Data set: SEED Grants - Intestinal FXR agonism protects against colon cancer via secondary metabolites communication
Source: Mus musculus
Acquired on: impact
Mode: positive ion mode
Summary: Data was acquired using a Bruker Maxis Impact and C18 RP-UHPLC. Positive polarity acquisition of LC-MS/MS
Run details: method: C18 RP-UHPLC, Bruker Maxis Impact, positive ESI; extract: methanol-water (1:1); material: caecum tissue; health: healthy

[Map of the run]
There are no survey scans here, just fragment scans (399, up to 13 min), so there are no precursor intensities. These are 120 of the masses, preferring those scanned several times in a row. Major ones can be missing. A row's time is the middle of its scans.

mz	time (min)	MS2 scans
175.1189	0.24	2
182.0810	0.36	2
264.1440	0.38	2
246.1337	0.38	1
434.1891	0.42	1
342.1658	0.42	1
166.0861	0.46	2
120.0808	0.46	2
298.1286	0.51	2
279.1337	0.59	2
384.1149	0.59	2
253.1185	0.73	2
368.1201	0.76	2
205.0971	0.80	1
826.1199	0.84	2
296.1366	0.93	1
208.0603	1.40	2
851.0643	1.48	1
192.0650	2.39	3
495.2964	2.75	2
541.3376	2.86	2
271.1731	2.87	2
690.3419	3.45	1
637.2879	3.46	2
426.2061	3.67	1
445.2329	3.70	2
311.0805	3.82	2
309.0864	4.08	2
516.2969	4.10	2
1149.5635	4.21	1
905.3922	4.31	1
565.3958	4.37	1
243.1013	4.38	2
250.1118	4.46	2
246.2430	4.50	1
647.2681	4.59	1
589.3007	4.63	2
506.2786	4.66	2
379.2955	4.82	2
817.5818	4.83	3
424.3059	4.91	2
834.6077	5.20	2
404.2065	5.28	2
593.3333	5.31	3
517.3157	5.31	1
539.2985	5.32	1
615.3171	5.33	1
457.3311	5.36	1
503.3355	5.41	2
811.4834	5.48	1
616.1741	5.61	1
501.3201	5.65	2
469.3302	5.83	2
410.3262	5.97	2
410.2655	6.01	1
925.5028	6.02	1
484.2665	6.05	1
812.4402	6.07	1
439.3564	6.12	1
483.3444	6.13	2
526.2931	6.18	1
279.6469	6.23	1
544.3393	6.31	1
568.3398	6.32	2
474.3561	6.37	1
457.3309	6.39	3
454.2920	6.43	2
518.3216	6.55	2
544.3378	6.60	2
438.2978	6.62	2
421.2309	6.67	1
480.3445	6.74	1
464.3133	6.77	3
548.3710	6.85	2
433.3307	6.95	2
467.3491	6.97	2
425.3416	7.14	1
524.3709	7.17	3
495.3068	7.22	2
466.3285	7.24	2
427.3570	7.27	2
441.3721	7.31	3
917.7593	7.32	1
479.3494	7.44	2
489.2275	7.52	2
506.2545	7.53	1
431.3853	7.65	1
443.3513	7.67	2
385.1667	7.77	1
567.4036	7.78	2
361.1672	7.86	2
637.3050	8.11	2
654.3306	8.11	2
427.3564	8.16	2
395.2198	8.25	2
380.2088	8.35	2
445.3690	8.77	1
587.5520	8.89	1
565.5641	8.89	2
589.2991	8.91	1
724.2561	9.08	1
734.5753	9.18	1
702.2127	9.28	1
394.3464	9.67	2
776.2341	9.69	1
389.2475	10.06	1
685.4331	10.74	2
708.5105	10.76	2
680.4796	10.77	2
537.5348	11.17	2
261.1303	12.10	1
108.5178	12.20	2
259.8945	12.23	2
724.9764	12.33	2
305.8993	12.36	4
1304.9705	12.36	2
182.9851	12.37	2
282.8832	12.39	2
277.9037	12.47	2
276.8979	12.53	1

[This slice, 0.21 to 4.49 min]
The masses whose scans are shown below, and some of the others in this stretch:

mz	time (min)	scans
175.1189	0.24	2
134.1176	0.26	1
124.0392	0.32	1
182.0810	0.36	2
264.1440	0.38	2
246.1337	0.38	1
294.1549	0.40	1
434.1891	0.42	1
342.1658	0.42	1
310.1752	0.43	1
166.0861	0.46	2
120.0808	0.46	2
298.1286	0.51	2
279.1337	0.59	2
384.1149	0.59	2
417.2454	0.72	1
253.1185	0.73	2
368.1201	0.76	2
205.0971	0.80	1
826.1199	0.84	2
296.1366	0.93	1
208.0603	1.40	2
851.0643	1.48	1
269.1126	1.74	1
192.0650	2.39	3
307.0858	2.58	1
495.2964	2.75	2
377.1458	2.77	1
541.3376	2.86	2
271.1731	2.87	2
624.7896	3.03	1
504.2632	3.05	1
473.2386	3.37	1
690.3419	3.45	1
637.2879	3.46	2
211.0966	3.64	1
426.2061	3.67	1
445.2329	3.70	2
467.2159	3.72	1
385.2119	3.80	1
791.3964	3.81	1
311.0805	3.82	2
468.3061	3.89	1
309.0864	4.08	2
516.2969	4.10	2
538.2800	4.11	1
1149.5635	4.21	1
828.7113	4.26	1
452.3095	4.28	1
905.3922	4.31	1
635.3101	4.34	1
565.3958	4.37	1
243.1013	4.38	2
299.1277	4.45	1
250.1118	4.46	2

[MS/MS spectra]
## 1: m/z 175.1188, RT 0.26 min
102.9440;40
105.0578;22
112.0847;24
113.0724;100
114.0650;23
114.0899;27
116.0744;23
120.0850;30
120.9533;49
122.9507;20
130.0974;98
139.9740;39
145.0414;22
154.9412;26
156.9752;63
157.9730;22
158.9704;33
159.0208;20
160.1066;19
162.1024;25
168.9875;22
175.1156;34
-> Ion formula probably C6H15N4O2+. A better scan would help confirm this.

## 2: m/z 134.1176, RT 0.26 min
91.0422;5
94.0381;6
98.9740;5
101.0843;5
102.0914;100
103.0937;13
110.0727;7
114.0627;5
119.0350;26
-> Likely formula C6H15NO2 ([M+H]+, ion C6H16NO2+).
Candidates for C6H15NO2 [M+H]+, with the chance of each: 6% 2-methoxy-N-(2-methoxyethyl)ethanamine, COCCNCCOC; 6% 2,2-dimethoxy-N,N-dimethylethanamine, COC(CN(C)C)OC; 88% other
Annotated peaks: 102.0914 C5H12NO+ (loss of CH4O)

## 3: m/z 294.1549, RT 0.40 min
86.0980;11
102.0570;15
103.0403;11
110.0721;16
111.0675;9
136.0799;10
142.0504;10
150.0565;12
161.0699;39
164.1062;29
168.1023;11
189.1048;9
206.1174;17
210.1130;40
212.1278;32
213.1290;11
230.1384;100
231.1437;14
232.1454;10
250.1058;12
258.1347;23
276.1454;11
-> Likely formula C12H23NO7 ([M+H]+, ion C12H24NO7+).
Candidates for C12H23NO7 [M+H]+, with the chance of each: 37% CC(C)(C)C(N)C(=O)OCC(=O)C(O)C(O)C(O)CO; 63% other
Annotated peaks: 142.0504 C6H8NO3+; 164.1062 C10H14NO+; 168.1023 C9H14NO2+; 210.1130 C11H16NO3+; 212.1278 C11H18NO3+; 230.1384 C11H20NO4+ (loss of CH2O2 + H2O)

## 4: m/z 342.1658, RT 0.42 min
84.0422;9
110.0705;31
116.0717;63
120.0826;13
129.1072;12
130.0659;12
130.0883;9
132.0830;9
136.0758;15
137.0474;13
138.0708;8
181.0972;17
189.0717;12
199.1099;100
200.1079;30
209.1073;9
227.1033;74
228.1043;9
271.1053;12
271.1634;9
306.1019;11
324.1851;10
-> Ion formula probably C15H24N3O6+.
Candidates for C15H23N3O6 [M+H]+, with the chance of each: 21% Pro-Glu-Pro, O=C(O)CCC(NC(=O)C1CCCN1)C(=O)N1CCCC1C(=O)O; 79% other
Annotated peaks: 110.0705 C5H8N3+; 130.0659 C9H8N+; 136.0758 C8H10NO+; 137.0474 C7H7NO2+•; 181.0972 C9H13N2O2+; 199.1099 C12H13N3+•; 200.1079 C13H14NO+; 209.1073 C14H13N2+; 227.1033 C10H15N2O4+; 271.1053 C12H17NO6+•

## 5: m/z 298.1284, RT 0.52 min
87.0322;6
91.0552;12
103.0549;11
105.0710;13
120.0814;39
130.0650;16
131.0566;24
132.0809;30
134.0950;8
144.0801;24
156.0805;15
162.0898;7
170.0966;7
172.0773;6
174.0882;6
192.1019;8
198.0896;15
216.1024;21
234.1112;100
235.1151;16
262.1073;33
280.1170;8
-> Likely formula C14H19NO6 ([M+H]+, ion C14H20NO6+). Likely class: Carboxylic acids and derivatives.
Candidates for C14H19NO6 [M+H]+, with the chance of each: 28% O=C(O)C(Cc1ccccc1)NCC1(O)OCC(O)C1O; 5% O=CC(NC(Cc1ccccc1)C(=O)O)C(O)C(O)CO (in silico); 3% O=C(O)C(Cc1ccccc1)N=CC(O)C(O)C(O)CO (in silico); 64% other
Annotated peaks: 103.0549 C8H7+; 120.0814 C8H10N+; 130.0650 C9H8N+; 132.0809 C9H10N+; 144.0801 C10H10N+; 156.0805 C11H10N+; 170.0966 C12H12N+; 192.1019 C11H14NO2+; 198.0896 C10H14O4+•; 216.1024 C13H14NO2+; 262.1073 C14H16NO4+ (loss of 2 H2O); 280.1170 C14H18NO5+ (loss of H2O)

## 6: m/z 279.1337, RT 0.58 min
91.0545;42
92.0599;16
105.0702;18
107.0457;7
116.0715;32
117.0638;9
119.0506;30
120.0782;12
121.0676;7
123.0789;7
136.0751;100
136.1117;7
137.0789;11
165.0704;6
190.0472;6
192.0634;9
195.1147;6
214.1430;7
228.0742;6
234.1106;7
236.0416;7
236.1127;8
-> Likely formula C14H18N2O4 ([M+H]+, ion C14H19N2O4+).
Annotated peaks: 91.0545 C7H7+; 105.0702 C8H9+; 107.0457 C2H7N2O3+; 116.0715 C5H10NO2+; 136.0751 C8H10NO+; 136.1117 C9H14N+; 165.0704 C13H9+

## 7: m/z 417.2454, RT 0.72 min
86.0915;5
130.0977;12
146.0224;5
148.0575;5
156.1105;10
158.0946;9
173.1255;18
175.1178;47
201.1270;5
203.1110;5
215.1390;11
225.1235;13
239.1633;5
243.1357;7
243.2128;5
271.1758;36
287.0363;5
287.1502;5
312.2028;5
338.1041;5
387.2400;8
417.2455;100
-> Ion formula probably C17H33N6O6+.
Candidates for C17H32N6O6 [M+H]+, with the chance of each: 21% CC(C)CC(NC(=O)CCC(N)C(=O)O)C(=O)NC(CCCN=C(N)N)C(=O)O; 12% glutamylisoleucylarginine, CCC(C)C(NC(=O)C(N)CCC(=O)O)C(=O)NC(CCCN=C(N)N)C(=O)O; 4% glutamylleucylarginine, CC(C)CC(NC(=O)C(N)CCC(=O)O)C(=O)NC(CCCN=C(N)N)C(=O)O; 63% other
Annotated peaks: 130.0977 C5H12N3O+; 215.1390 C10H19N2O3+; 225.1235 C11H17N2O3+; 243.1357 C14H17N3O+•; 271.1758 C12H23N4O3+; 287.1502 C15H19N4O2+; 312.2028 C14H26N5O3+; 417.2455 C17H33N6O6+ precursor

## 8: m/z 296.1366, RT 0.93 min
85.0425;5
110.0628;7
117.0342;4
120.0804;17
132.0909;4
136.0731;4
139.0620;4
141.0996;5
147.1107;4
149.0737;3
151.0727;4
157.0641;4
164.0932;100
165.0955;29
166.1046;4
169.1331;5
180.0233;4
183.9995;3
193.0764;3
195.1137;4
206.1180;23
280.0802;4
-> Low-mass fragments fit 164.0932 C7H10N5+, 120.0804 C8H10N+.

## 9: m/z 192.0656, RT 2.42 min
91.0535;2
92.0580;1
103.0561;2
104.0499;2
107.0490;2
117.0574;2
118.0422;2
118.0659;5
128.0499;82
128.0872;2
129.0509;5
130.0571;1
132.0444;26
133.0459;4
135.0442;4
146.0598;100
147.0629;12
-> [M+H]+, C10H9NO3, O=C(O)CC1C(O)=Nc2ccccc21, (2-oxo-2,3-dihydro-1H-indol-3-yl)acetic acid [level 2].
Annotated peaks: 91.0535 C7H7+ benzyl/tropylium; 104.0499 C7H6N+ (loss of C3H4O3); 118.0659 C8H8N+ (loss of C2H2O3); 128.0499 C9H6N+ (loss of CH2O2 + H2O); 132.0444 C8H6NO+ (*C1C(O)=Nc2ccccc21); 146.0598 C9H8NO+ (loss of CH2O2)

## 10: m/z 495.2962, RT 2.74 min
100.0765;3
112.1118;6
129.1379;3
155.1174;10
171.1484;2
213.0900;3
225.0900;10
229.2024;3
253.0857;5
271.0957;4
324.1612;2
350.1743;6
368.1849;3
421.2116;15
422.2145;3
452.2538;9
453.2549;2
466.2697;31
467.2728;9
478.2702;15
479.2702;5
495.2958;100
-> Likely formula C28H38N4O4 ([M+H]+, ion C28H39N4O4+).
Candidates for C28H38N4O4 [M+H]+, with the chance of each: 17% O=C1CC2NCCCNCCCCN(CCCN1)C(=O)CCc1ccc(O)c(c1)Oc1ccc2cc1 (in silico); 83% other
Annotated peaks: 100.0765 C5H10NO+; 112.1118 C7H14N+; 129.1379 C7H17N2+; 155.1174 C8H15N2O+; 171.1484 C9H19N2O+; 225.0900 C13H11N3O+•; 229.2024 C11H25N4O+; 253.0857 C16H13O3+; 271.0957 C16H15O4+; 350.1743 C22H24NO3+; 368.1849 C22H26NO4+; 421.2116 C25H29N2O4+ (loss of C3H10N2); 452.2538 C26H34N3O4+ (loss of C2H5N); 466.2697 C27H36N3O4+ (loss of CH3N); 478.2702 C28H36N3O4+ (loss of NH3); 495.2958 C28H39N4O4+ precursor

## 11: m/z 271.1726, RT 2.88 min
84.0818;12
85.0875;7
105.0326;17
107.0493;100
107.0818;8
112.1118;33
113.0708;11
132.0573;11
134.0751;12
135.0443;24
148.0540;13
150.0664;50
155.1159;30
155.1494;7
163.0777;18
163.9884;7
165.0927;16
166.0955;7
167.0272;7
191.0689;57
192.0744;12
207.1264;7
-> Low-mass fragments fit 112.1118 C7H14N+, 107.0818 C3H11N2O2+.

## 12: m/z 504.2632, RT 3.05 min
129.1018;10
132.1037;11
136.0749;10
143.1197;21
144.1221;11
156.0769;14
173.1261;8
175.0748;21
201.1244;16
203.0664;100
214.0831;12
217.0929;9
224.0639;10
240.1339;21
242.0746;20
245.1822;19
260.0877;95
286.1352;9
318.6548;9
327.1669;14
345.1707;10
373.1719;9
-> Low-mass fragments fit 156.0769 C6H10N3O2+.

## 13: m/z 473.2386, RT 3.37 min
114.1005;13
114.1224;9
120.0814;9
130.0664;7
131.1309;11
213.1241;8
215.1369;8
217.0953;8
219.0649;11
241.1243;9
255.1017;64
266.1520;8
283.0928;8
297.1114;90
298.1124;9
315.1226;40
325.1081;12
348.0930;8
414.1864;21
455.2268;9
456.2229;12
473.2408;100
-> Ion formula probably C24H33N4O6+. The call may need more than this one scan.
Candidates for C24H32N4O6 [M+H]+, with the chance of each: 12% CC(C)C(NC(=O)C1CCCN1C(=O)C(Cc1ccccc1)NC(=O)C1CCC(=O)N1)C(=O)O (in silico); 88% other
Annotated peaks: 120.0814 C8H10N+; 213.1241 C10H17N2O3+; 219.0649 C12H11O4+; 255.1017 C16H15O3+; 283.0928 C12H15N2O6+; 297.1114 C18H17O4+; 315.1226 C18H19O5+; 325.1081 C19H17O5+; 473.2408 C24H33N4O6+ precursor

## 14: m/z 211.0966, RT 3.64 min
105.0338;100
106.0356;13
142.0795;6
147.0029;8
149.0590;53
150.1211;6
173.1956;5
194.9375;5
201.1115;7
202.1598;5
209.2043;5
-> Likely 2-(2-Hydroxyethoxy)ethyl benzoate, O=C(OCCOCCO)c1ccccc1 (C11H14O4, [M+H]+). A better scan would help confirm this.
Candidates for C11H14O4 [M+H]+, with the chance of each: 71% 2-(2-Hydroxyethoxy)ethyl benzoate, O=C(OCCOCCO)c1ccccc1; 29% other
Annotated peaks: 105.0338 C7H5O+ benzoyl; 149.0590 C9H9O2+ (*CCOC(=O)c1ccccc1)

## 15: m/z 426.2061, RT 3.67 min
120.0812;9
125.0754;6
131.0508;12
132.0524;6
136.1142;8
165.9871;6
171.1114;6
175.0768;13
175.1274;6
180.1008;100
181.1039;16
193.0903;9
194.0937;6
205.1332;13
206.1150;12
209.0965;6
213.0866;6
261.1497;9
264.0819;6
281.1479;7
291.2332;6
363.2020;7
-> Low-mass fragments fit 120.0812 C8H10N+.

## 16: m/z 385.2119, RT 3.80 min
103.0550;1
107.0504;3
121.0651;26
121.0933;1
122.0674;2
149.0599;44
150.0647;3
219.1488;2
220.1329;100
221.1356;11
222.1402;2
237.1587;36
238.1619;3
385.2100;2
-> The ion is C22H29N2O4+.
Annotated peaks: 121.0651 C8H9O+; 149.0599 C9H9O2+; 220.1329 C13H18NO2+; 385.2100 C22H29N2O4+ precursor

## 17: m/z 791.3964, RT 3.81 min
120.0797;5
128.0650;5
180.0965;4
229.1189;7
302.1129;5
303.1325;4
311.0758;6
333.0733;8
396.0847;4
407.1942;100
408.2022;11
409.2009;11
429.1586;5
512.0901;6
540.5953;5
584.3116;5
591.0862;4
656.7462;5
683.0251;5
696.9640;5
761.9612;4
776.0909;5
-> Likely formula C22H28N2O4 ([2M+Na]+, ion C44H56N4NaO8+). Another ion of the same compound would help confirm this.
Annotated peaks: 229.1189 C10H17N2O4+; 302.1129 C15H16N3O4+; 303.1325 C14H20N2NaO4+; 396.0847 C22H15NNaO5+; 408.2022 C21H30NO7+

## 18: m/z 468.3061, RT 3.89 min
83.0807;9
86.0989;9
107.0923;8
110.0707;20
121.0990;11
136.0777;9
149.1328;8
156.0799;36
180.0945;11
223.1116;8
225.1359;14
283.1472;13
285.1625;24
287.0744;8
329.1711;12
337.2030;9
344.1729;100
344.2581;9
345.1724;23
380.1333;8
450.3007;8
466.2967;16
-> Ion formula probably C24H42N3O6+. A better scan would help confirm this. Some main peaks are unassigned, so the spectrum may be mixed.

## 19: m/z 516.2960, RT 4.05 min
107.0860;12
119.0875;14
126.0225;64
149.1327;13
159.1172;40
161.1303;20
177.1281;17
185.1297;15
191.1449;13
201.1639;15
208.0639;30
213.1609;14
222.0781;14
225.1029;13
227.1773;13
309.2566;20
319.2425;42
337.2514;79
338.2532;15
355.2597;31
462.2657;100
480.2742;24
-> Likely formula C26H45NO7S ([M+H]+, ion C26H46NO7S+). Likely class: Steroids and steroid derivatives.
Annotated peaks: 107.0860 C8H11+; 126.0225 C2H8NO3S+; 149.1327 C11H17+; 159.1172 C12H15+; 177.1281 C12H17O+; 201.1639 C15H21+; 208.0639 C7H14NO4S+; 309.2566 C23H33+; 319.2425 C24H31+; 337.2514 C24H33O+; 462.2657 C26H40NO4S+ (loss of 3 H2O)

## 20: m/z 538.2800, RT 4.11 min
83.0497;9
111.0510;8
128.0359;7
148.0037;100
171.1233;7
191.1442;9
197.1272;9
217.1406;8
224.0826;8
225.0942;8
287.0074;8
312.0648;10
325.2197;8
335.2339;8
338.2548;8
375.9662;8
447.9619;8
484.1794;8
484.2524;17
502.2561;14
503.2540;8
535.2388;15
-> Appears at about the same time as scan 19, and together they fit one molecule, C26H45NO7S, as [M+H]+ there and [M+Na]+ here. So this ion is probably C26H45NNaO7S+.
Annotated peaks: 83.0497 C5H7O+; 225.0942 C12H17O2S+; 325.2197 C19H33O2S+; 338.2548 C16H36NO6+

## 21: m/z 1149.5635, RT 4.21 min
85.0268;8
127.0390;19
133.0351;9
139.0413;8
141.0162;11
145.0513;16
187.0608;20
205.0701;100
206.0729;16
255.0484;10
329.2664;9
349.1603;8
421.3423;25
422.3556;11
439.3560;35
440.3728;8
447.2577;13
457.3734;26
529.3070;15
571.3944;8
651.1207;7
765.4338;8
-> Likely formula C55H88O25 ([M+H]+, ion C55H89O25+). A better scan would help confirm this.
Annotated peaks: 127.0390 C6H7O3+; 187.0608 C8H11O5+; 205.0701 C8H13O6+; 422.3556 C30H46O+•; 439.3560 C30H47O2+; 447.2577 C22H39O9+

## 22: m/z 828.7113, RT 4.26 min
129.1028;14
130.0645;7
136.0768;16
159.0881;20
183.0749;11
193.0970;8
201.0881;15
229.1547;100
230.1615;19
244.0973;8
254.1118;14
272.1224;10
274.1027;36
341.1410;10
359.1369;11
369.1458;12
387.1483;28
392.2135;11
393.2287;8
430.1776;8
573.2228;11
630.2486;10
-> Low-mass fragments fit 130.0645 C9H8N+, 129.1028 C6H13N2O+.

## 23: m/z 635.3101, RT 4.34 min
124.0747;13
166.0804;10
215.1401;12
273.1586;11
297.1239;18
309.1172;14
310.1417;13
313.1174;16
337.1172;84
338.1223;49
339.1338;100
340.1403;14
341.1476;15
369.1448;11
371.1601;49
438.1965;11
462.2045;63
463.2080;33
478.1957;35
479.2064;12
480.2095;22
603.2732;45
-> Likely formula C34H42N4O8 ([M+H]+, ion C34H43N4O8+).
Candidates for C34H42N4O8 [M+H]+, with the chance of each: 21% CCC1=C(C)C(Cc2[nH]c(C3c4[nH]c(CC5NC(=O)C(C)=C5CCO)c(C)c4C(=O)C3C(=O)OC)c(CCC(=O)O)c2C)NC1=O (in silico); 79% other
Annotated peaks: 273.1586 C16H21N2O2+; 297.1239 C17H17N2O3+; 313.1174 C17H17N2O4+; 337.1172 C19H17N2O4+; 339.1338 C19H19N2O4+; 340.1403 C16H22NO7+; 341.1476 C16H23NO7+•; 369.1448 C20H21N2O5+; 371.1601 C20H23N2O5+; 462.2045 C31H28NO3+; 463.2080 C23H31N2O8+; 478.1957 C26H28N3O6+; 479.2064 C28H31O7+

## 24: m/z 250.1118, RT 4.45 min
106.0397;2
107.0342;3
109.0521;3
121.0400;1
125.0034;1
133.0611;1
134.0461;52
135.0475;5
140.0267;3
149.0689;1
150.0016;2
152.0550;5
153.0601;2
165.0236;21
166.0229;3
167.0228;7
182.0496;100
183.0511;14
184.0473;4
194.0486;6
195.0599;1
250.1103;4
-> Likely formula C11H15N5S ([M+H]+, ion C11H16N5S+).
Candidates for C11H15N5S [M+H]+, with the chance of each: 34% N-(3-methylbut-2-enyl)-2-methylsulfanyl-7H-purin-6-amine, CSc1nc(NCC=C(C)C)c2[nH]cnc2n1; 66% other
Annotated peaks: 134.0461 C5H4N5+; 165.0236 C6H5N4S+ (loss of C5H11N); 182.0496 C6H8N5S+ (loss of C5H8); 194.0486 C7H8N5S+ (loss of C4H8); 250.1103 C11H16N5S+ precursor

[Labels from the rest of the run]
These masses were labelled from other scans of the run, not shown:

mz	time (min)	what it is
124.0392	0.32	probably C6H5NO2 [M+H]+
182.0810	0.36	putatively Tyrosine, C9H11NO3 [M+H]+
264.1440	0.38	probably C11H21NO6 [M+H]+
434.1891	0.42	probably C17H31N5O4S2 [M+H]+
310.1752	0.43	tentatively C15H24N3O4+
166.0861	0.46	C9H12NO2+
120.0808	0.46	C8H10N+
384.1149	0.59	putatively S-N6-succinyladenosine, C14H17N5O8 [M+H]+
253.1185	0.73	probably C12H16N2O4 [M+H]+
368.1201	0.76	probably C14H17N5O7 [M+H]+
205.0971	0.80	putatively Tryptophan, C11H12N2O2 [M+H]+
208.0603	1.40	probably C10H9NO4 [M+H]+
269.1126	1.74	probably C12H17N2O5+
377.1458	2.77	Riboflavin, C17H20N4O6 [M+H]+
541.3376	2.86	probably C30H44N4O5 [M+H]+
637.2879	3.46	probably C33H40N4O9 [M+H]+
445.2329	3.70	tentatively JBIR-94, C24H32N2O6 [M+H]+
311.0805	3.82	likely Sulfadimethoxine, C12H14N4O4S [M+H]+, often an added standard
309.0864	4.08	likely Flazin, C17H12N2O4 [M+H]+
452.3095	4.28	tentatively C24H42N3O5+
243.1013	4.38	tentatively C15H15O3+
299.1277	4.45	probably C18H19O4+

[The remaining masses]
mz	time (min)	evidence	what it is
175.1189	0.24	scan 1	tentatively C6H15N4O2+
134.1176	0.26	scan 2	probably C6H15NO2 [M+H]+
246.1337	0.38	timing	probably [M+H-H2O]+ of the molecule that gives 264.1440 (C11H21NO6)
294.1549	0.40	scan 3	probably C12H23NO7 [M+H]+
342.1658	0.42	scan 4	tentatively C15H24N3O6+
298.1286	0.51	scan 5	probably C14H19NO6 [M+H]+
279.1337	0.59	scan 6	probably C14H18N2O4 [M+H]+
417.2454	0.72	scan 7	tentatively C17H33N6O6+
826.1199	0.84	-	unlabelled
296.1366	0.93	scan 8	unlabelled
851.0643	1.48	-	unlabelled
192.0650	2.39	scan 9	putatively (2-oxo-2,3-dihydro-1H-indol-3-yl)acetic acid, C10H9NO3 [M+H]+
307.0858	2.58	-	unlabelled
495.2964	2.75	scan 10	probably C28H38N4O4 [M+H]+
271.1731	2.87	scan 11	unlabelled
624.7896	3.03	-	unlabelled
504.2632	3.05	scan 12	unlabelled
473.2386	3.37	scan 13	tentatively C24H33N4O6+
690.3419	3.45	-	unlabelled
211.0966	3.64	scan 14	likely 2-(2-Hydroxyethoxy)ethyl benzoate, C11H14O4 [M+H]+, usually a lab contaminant
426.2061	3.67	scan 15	unlabelled
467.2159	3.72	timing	probably [M+Na]+ of the molecule that gives 445.2329 (tentatively JBIR-94)
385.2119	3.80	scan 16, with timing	probably [M+H]+ of the molecule that gives 791.3964 (C22H28N2O4)
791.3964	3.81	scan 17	probably C22H28N2O4 [2M+Na]+
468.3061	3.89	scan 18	tentatively C24H42N3O6+ (the spectrum may be mixed)
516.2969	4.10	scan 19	probably C26H45NO7S [M+H]+
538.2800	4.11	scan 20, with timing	probably [M+Na]+ of the molecule that gives 516.2969 (C26H45NO7S)
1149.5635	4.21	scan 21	probably C55H88O25 [M+H]+
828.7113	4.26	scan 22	unlabelled
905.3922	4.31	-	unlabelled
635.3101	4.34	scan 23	probably C34H42N4O8 [M+H]+
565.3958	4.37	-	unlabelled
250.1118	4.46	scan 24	probably C11H15N5S [M+H]+

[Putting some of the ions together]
- At 0.38 min, 2 masses probably come from one molecule, C11H21NO6: 264.1440 [M+H]+ and 246.1337 [M+H-H2O]+.
- At 3.70 min, 2 masses probably come from one molecule, tentatively JBIR-94 (C24H32N2O6): 445.2329 [M+H]+ and 467.2159 [M+Na]+.
- At 3.81 min, 2 masses probably come from one molecule, C22H28N2O4: 791.3964 [2M+Na]+ and 385.2119 [M+H]+.
- At 4.10 min, 2 masses probably come from one molecule, C26H45NO7S: 516.2969 [M+H]+ and 538.2800 [M+Na]+.